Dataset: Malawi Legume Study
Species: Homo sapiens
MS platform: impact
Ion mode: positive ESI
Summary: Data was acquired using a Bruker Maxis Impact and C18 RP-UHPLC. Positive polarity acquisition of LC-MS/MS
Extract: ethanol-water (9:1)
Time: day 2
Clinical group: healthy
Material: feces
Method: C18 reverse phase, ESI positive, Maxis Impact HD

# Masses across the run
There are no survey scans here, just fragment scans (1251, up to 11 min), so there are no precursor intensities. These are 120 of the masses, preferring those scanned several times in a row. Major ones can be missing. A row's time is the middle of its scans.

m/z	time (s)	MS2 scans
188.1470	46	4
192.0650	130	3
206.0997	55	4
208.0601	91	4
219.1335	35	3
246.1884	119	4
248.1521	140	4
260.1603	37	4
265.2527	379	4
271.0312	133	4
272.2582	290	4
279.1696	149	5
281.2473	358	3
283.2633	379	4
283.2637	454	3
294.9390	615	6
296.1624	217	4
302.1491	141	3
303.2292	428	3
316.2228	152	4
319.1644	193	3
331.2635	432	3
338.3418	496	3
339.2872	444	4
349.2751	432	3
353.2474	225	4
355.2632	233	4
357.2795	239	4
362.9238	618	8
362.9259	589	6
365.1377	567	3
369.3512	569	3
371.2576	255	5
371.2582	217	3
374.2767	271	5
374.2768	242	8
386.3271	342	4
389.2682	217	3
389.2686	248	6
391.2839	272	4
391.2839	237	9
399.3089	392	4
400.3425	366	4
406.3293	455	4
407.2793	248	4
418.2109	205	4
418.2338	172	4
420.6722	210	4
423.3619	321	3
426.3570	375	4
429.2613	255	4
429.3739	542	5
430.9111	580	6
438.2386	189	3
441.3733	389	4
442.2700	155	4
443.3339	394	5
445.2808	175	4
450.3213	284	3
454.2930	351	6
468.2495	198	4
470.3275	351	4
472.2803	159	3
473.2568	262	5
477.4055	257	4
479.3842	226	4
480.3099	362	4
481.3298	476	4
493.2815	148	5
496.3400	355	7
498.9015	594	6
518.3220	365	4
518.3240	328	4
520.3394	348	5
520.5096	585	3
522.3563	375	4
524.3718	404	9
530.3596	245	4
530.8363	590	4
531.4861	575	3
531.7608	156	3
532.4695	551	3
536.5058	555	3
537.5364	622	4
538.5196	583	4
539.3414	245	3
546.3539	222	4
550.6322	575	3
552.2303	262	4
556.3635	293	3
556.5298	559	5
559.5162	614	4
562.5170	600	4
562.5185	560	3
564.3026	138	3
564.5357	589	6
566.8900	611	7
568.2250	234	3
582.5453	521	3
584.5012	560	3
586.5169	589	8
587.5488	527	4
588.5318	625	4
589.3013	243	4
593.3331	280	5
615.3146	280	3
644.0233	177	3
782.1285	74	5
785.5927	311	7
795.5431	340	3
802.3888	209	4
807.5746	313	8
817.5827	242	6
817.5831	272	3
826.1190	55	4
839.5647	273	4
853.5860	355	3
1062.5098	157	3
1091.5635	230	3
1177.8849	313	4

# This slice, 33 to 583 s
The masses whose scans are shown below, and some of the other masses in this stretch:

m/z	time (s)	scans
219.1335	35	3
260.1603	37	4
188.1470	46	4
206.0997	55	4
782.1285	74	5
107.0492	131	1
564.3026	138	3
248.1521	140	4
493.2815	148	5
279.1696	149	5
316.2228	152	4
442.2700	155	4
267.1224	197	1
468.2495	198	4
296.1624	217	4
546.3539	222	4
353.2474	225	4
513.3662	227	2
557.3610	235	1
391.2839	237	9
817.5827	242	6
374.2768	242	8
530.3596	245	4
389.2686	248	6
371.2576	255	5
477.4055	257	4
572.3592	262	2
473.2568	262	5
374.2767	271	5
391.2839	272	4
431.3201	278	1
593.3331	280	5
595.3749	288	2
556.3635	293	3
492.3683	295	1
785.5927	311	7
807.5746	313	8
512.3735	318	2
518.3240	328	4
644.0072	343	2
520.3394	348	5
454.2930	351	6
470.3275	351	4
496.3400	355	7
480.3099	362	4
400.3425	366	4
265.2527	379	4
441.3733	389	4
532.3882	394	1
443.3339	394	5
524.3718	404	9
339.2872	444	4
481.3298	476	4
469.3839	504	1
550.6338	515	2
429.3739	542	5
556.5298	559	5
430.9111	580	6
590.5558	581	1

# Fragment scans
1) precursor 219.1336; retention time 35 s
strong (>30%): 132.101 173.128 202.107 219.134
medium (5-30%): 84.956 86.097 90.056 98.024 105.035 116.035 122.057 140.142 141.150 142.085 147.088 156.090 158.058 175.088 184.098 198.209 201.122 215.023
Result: Tentatively Serylleucine, CC(C)CC(NC(=O)C(N)CO)C(=O)O or a related isomer (C9H18N2O4, [M+H]+). Class: Carboxylic acids and derivatives.
Ranked candidates for C9H18N2O4 [M+H]+:
- Serylleucine, CC(C)CC(NC(=O)C(N)CO)C(=O)O (24%)
- CC(C)CC(NC(=O)C(O)CN)C(=O)O (4%)
- CC(C)CC(N)C(=O)OC(=O)C(N)CO (3%)
- something else (69%)
Fragment ions:
- 86.097 C5H12N+
- 98.024 C4H4NO2+
- 116.035 C4H6NO3+
- 132.101 C6H14NO2+ (loss of C3H5NO2)
- 142.085 C7H12NO2+ (loss of C2H7NO2)
- 173.128 C8H17N2O2+ (loss of CH2O2)
- 202.107 C9H16NO4+ (loss of NH3)
- 219.134 C9H19N2O4+ (precursor)

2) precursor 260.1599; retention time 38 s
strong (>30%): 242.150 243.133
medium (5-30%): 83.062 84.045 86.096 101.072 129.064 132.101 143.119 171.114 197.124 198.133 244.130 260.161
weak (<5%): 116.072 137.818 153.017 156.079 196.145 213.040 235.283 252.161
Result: C11H22N3O4+; most likely C11H21N3O4 as [M+H]+. No structure assigned. Class: Carboxylic acids and derivatives.
Fragment ions:
- 84.045 C4H6NO+
- 86.096 C5H12N+
- 101.072 C4H9N2O+
- 171.114 C8H15N2O2+ (loss of C3H7NO2)
- 242.150 C11H20N3O3+ (loss of H2O)
- 244.130 C10H18N3O4+ (loss of CH4)
- 260.161 C11H22N3O4+ (precursor)

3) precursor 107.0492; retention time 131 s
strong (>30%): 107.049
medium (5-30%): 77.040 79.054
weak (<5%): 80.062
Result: Composition C7H7O+; not identified further.
Fragment ions:
- 79.054 C6H7+ (loss of CO)
- 107.049 C7H7O+ (precursor)

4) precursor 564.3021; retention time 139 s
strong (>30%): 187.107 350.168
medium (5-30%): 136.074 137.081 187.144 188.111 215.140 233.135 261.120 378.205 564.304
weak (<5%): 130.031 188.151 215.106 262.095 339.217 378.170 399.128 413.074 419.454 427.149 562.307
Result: Ion formula probably C27H42N5O8+.
Fragment ions:
- 137.081 C5H13O4+
- 187.144 C9H19N2O2+
- 188.151 C7H18N5O+
- 215.140 C10H19N2O3+
- 261.120 C9H17N4O5+
- 350.168 C12H24N5O7+
- 378.205 C21H30O6+•
- 564.304 C27H42N5O8+ (precursor)

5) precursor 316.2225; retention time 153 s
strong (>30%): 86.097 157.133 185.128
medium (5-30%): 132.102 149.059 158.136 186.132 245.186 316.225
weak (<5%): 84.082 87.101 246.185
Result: C15H30N3O4+; most likely C15H29N3O4 as [M+H]+. No structure assigned.
Ranked candidates for C15H29N3O4 [M+H]+:
- Ala-Leu-Leu, CC(C)CC(NC(=O)C(CC(C)C)NC(=O)C(C)N)C(=O)O (7%)
- Ala-Ile-Leu, CCC(C)C(NC(=O)C(C)N)C(=O)NC(CC(C)C)C(=O)O (4%)
- Ala-Ile-Ile, CCC(C)C(NC(=O)C(NC(=O)C(C)N)C(C)CC)C(=O)O (4%)
- Ala-Leu-Ile, CCC(C)C(NC(=O)C(CC(C)C)NC(=O)C(C)N)C(=O)O (4%)
- something else (81%)
Fragment ions:
- 86.097 C5H12N+
- 132.102 C6H14NO2+
- 149.059 C9H9O2+
- 185.128 C9H17N2O2+
- 245.186 C12H25N2O3+ (loss of C3H5NO)
- 316.225 C15H30N3O4+ (precursor)

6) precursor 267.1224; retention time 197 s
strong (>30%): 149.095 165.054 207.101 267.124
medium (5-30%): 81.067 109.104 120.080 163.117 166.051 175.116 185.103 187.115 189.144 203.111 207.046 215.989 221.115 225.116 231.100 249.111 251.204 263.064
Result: Composition C14H19O5+; not identified further.

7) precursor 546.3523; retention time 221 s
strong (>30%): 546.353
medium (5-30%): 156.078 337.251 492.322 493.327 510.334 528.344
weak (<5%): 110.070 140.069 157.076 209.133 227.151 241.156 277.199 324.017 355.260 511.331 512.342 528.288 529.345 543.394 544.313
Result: C30H47N3O6, [M+H]+: His-CA or an isomer (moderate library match). CC(CCC(=O)NC(Cc1c[nH]cn1)C(=O)O)C1CCC2C3C(O)CC4CC(O)CCC4(C)C3CC(O)C12C.
Fragment ions:
- 156.078 C6H10N3O2+
- 157.076 C10H9N2+
- 209.133 C16H17+
- 337.251 C22H31N3+•
- 355.260 C19H35N2O4+
- 492.322 C30H42N3O3+ (loss of 3 H2O)
- 493.327 C27H45N2O6+ (loss of C3H3N)
- 510.334 C30H44N3O4+ (loss of 2 H2O)
- 528.344 C30H46N3O5+ (loss of H2O)
- 546.353 C30H48N3O6+ (precursor)

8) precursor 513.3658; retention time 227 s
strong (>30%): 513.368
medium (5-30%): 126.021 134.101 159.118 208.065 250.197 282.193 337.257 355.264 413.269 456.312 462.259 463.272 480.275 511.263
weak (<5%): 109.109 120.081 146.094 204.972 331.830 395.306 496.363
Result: By mass alone: 120.081 C8H10N+. Possible markers: 120.081 (phenylalanine immonium).

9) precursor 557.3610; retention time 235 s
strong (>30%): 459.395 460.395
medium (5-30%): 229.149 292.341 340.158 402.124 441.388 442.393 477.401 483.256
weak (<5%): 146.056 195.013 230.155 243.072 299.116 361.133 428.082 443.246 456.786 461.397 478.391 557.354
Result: Ion formula probably C29H53N2O6S+.
Fragment ions:
- 340.158 C17H26NO4S+
- 441.388 C26H53N2OS+
- 459.395 C29H51N2O2+ (loss of H2O4S)
- 478.391 C29H52NO4+ (loss of HNO2S)

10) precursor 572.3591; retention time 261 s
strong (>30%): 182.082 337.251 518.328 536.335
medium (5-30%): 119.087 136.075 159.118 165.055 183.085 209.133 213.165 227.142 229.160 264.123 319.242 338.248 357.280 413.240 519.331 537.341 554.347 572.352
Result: Level 3: C33H49NO7 | [M+H]+ | Tyr-CA or isomer | OC1CC2C(C(O)CC3CC(O)CCC32C)C2CCC(C(C)CCC(=O)NC(Cc3ccc(O)cc3)C(=O)O)C12C.
Fragment ions:
- 136.075 C8H10NO+
- 159.118 C12H15+
- 165.055 C9H9O3+
- 182.082 C9H12NO3+
- 209.133 C16H17+
- 229.160 C16H21O+
- 264.123 C14H18NO4+
- 319.242 C24H31+
- 518.328 C33H44NO4+ (loss of 3 H2O)
- 536.335 C33H46NO5+ (loss of 2 H2O)
- 572.352 C33H50NO7+ (precursor)

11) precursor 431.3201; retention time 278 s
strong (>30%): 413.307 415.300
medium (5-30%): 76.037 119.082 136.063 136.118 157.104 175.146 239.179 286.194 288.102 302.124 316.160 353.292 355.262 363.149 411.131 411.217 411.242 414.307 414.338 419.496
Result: Unknown.

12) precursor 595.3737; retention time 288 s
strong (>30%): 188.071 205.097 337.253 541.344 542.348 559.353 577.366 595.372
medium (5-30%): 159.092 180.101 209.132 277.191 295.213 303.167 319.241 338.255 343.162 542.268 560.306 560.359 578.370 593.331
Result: Composition C35H51N2O6+; not identified further. Class: Steroids and steroid derivatives.
Fragment ions:
- 159.092 C10H11N2+
- 180.101 C10H14NO2+
- 188.071 C11H10NO2+
- 205.097 C11H13N2O2+
- 209.132 C16H17+
- 277.191 C16H25N2O2+
- 295.213 C14H31O6+
- 337.253 C24H33O+
- 541.344 C35H45N2O3+ (loss of 3 H2O)
- 559.353 C35H47N2O4+ (loss of 2 H2O)
- 577.366 C35H49N2O5+ (loss of H2O)
- 578.370 C35H50N2O5+•
- 595.372 C35H51N2O6+ (precursor)

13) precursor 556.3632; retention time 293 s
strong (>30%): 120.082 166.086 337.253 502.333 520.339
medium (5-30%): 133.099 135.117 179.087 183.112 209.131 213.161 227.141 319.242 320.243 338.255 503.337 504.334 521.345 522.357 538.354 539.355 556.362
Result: Phe-CA, CC(CCC(=O)NC(Cc1ccccc1)C(=O)O)C1CCC2C3C(O)CC4CC(O)CCC4(C)C3CC(O)C12C or a close isomer (C33H49NO6, [M+H]+). Class: Steroids and steroid derivatives.
Ranked candidates for C33H49NO6 [M+H]+:
- Phe-CA, CC(CCC(=O)NC(Cc1ccccc1)C(=O)O)C1CCC2C3C(O)CC4CC(O)CCC4(C)C3CC(O)C12C (43%)
- something else (57%)
Fragment ions:
- 120.082 C8H10N+
- 135.117 C10H15+
- 166.086 C9H12NO2+
- 179.087 C14H11+
- 319.242 C24H31+
- 320.243 C16H34NO5+
- 337.253 C24H33O+
- 502.333 C33H44NO3+ (loss of 3 H2O)
- 504.334 C29H46NO6+ (loss of C4H4)
- 538.354 C33H48NO5+ (loss of H2O)
- 556.362 C33H50NO6+ (precursor)

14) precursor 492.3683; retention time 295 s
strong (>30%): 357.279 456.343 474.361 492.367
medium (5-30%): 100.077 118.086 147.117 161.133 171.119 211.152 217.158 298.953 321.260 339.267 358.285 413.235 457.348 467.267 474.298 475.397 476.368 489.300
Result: Composition C29H50NO5+; not identified further.

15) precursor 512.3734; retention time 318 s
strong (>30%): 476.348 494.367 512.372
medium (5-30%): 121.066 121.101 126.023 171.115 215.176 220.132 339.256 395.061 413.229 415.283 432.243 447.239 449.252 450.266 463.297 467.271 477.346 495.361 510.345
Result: Ion formula probably C32H50NO4+.

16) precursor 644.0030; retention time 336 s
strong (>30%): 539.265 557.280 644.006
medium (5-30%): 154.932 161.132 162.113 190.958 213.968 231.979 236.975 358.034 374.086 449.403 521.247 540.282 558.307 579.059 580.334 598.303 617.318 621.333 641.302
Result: By mass alone: 162.113 C7H16NO3+, 161.132 C12H17+.

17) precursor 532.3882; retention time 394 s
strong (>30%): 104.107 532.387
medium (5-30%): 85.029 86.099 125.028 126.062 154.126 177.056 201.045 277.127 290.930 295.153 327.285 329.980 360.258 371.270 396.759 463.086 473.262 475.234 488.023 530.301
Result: By mass alone: 104.107 C5H14NO+, 85.029 C4H5O2+. Possible markers: 104.107 (choline).

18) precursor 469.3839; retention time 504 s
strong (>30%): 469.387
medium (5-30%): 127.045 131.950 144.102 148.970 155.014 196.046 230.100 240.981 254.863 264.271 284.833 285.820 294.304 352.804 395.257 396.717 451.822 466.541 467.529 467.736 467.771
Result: By mass alone: 144.102 C7H14NO2+.

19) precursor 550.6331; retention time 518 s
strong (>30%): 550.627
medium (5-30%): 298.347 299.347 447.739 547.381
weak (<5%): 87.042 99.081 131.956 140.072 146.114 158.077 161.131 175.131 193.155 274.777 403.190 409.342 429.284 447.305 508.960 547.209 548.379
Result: By mass alone: 99.081 C6H11O+.

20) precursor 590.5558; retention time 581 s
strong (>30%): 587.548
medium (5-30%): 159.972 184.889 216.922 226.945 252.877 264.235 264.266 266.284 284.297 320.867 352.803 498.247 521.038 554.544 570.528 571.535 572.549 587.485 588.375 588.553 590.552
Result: Likely inorganic or metal-containing ion.

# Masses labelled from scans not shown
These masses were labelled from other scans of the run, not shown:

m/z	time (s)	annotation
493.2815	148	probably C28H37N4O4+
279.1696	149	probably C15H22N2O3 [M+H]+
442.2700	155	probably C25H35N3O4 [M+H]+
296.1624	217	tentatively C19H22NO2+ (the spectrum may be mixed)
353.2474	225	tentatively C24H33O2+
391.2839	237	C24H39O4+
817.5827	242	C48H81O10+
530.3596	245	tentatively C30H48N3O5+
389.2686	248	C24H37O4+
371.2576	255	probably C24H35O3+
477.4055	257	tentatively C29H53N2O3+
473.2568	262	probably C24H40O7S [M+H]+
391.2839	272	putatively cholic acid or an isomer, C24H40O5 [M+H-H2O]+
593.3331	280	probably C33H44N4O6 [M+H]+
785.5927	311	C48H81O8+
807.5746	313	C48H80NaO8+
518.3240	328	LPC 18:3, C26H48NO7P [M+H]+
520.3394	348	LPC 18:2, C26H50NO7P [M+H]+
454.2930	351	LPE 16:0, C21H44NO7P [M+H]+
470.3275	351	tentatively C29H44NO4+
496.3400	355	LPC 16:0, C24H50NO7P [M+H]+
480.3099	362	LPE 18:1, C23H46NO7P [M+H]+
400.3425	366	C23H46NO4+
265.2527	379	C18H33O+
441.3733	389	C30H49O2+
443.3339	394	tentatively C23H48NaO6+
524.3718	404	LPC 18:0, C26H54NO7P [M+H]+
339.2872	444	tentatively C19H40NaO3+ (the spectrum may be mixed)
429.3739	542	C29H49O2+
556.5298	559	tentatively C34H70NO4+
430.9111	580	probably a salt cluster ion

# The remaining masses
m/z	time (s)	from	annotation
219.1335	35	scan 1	tentatively Serylleucine or an isomer, C9H18N2O4 [M+H]+
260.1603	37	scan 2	probably C11H21N3O4 [M+H]+
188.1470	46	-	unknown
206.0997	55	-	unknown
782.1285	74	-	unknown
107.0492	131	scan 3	C7H7O+
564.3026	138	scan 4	tentatively C27H42N5O8+
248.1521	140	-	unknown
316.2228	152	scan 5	probably C15H29N3O4 [M+H]+
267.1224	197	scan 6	probably C14H19O5+
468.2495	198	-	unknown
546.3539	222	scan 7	tentatively His-CA or an isomer, C30H47N3O6 [M+H]+
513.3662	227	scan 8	unknown
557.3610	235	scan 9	tentatively C29H53N2O6S+
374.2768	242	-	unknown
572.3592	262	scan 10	tentatively Tyr-CA or an isomer, C33H49NO7 [M+H]+
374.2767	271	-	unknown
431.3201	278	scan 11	unknown
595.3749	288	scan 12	C35H51N2O6+
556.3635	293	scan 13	Phe-CA or an isomer, C33H49NO6 [M+H]+
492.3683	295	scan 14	probably C29H50NO5+
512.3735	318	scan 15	tentatively C32H50NO4+
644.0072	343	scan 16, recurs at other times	unknown (perhaps background, or a peak's tail)
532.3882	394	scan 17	unknown
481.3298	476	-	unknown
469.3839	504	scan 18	unknown
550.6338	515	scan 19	unknown
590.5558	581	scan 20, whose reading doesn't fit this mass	unknown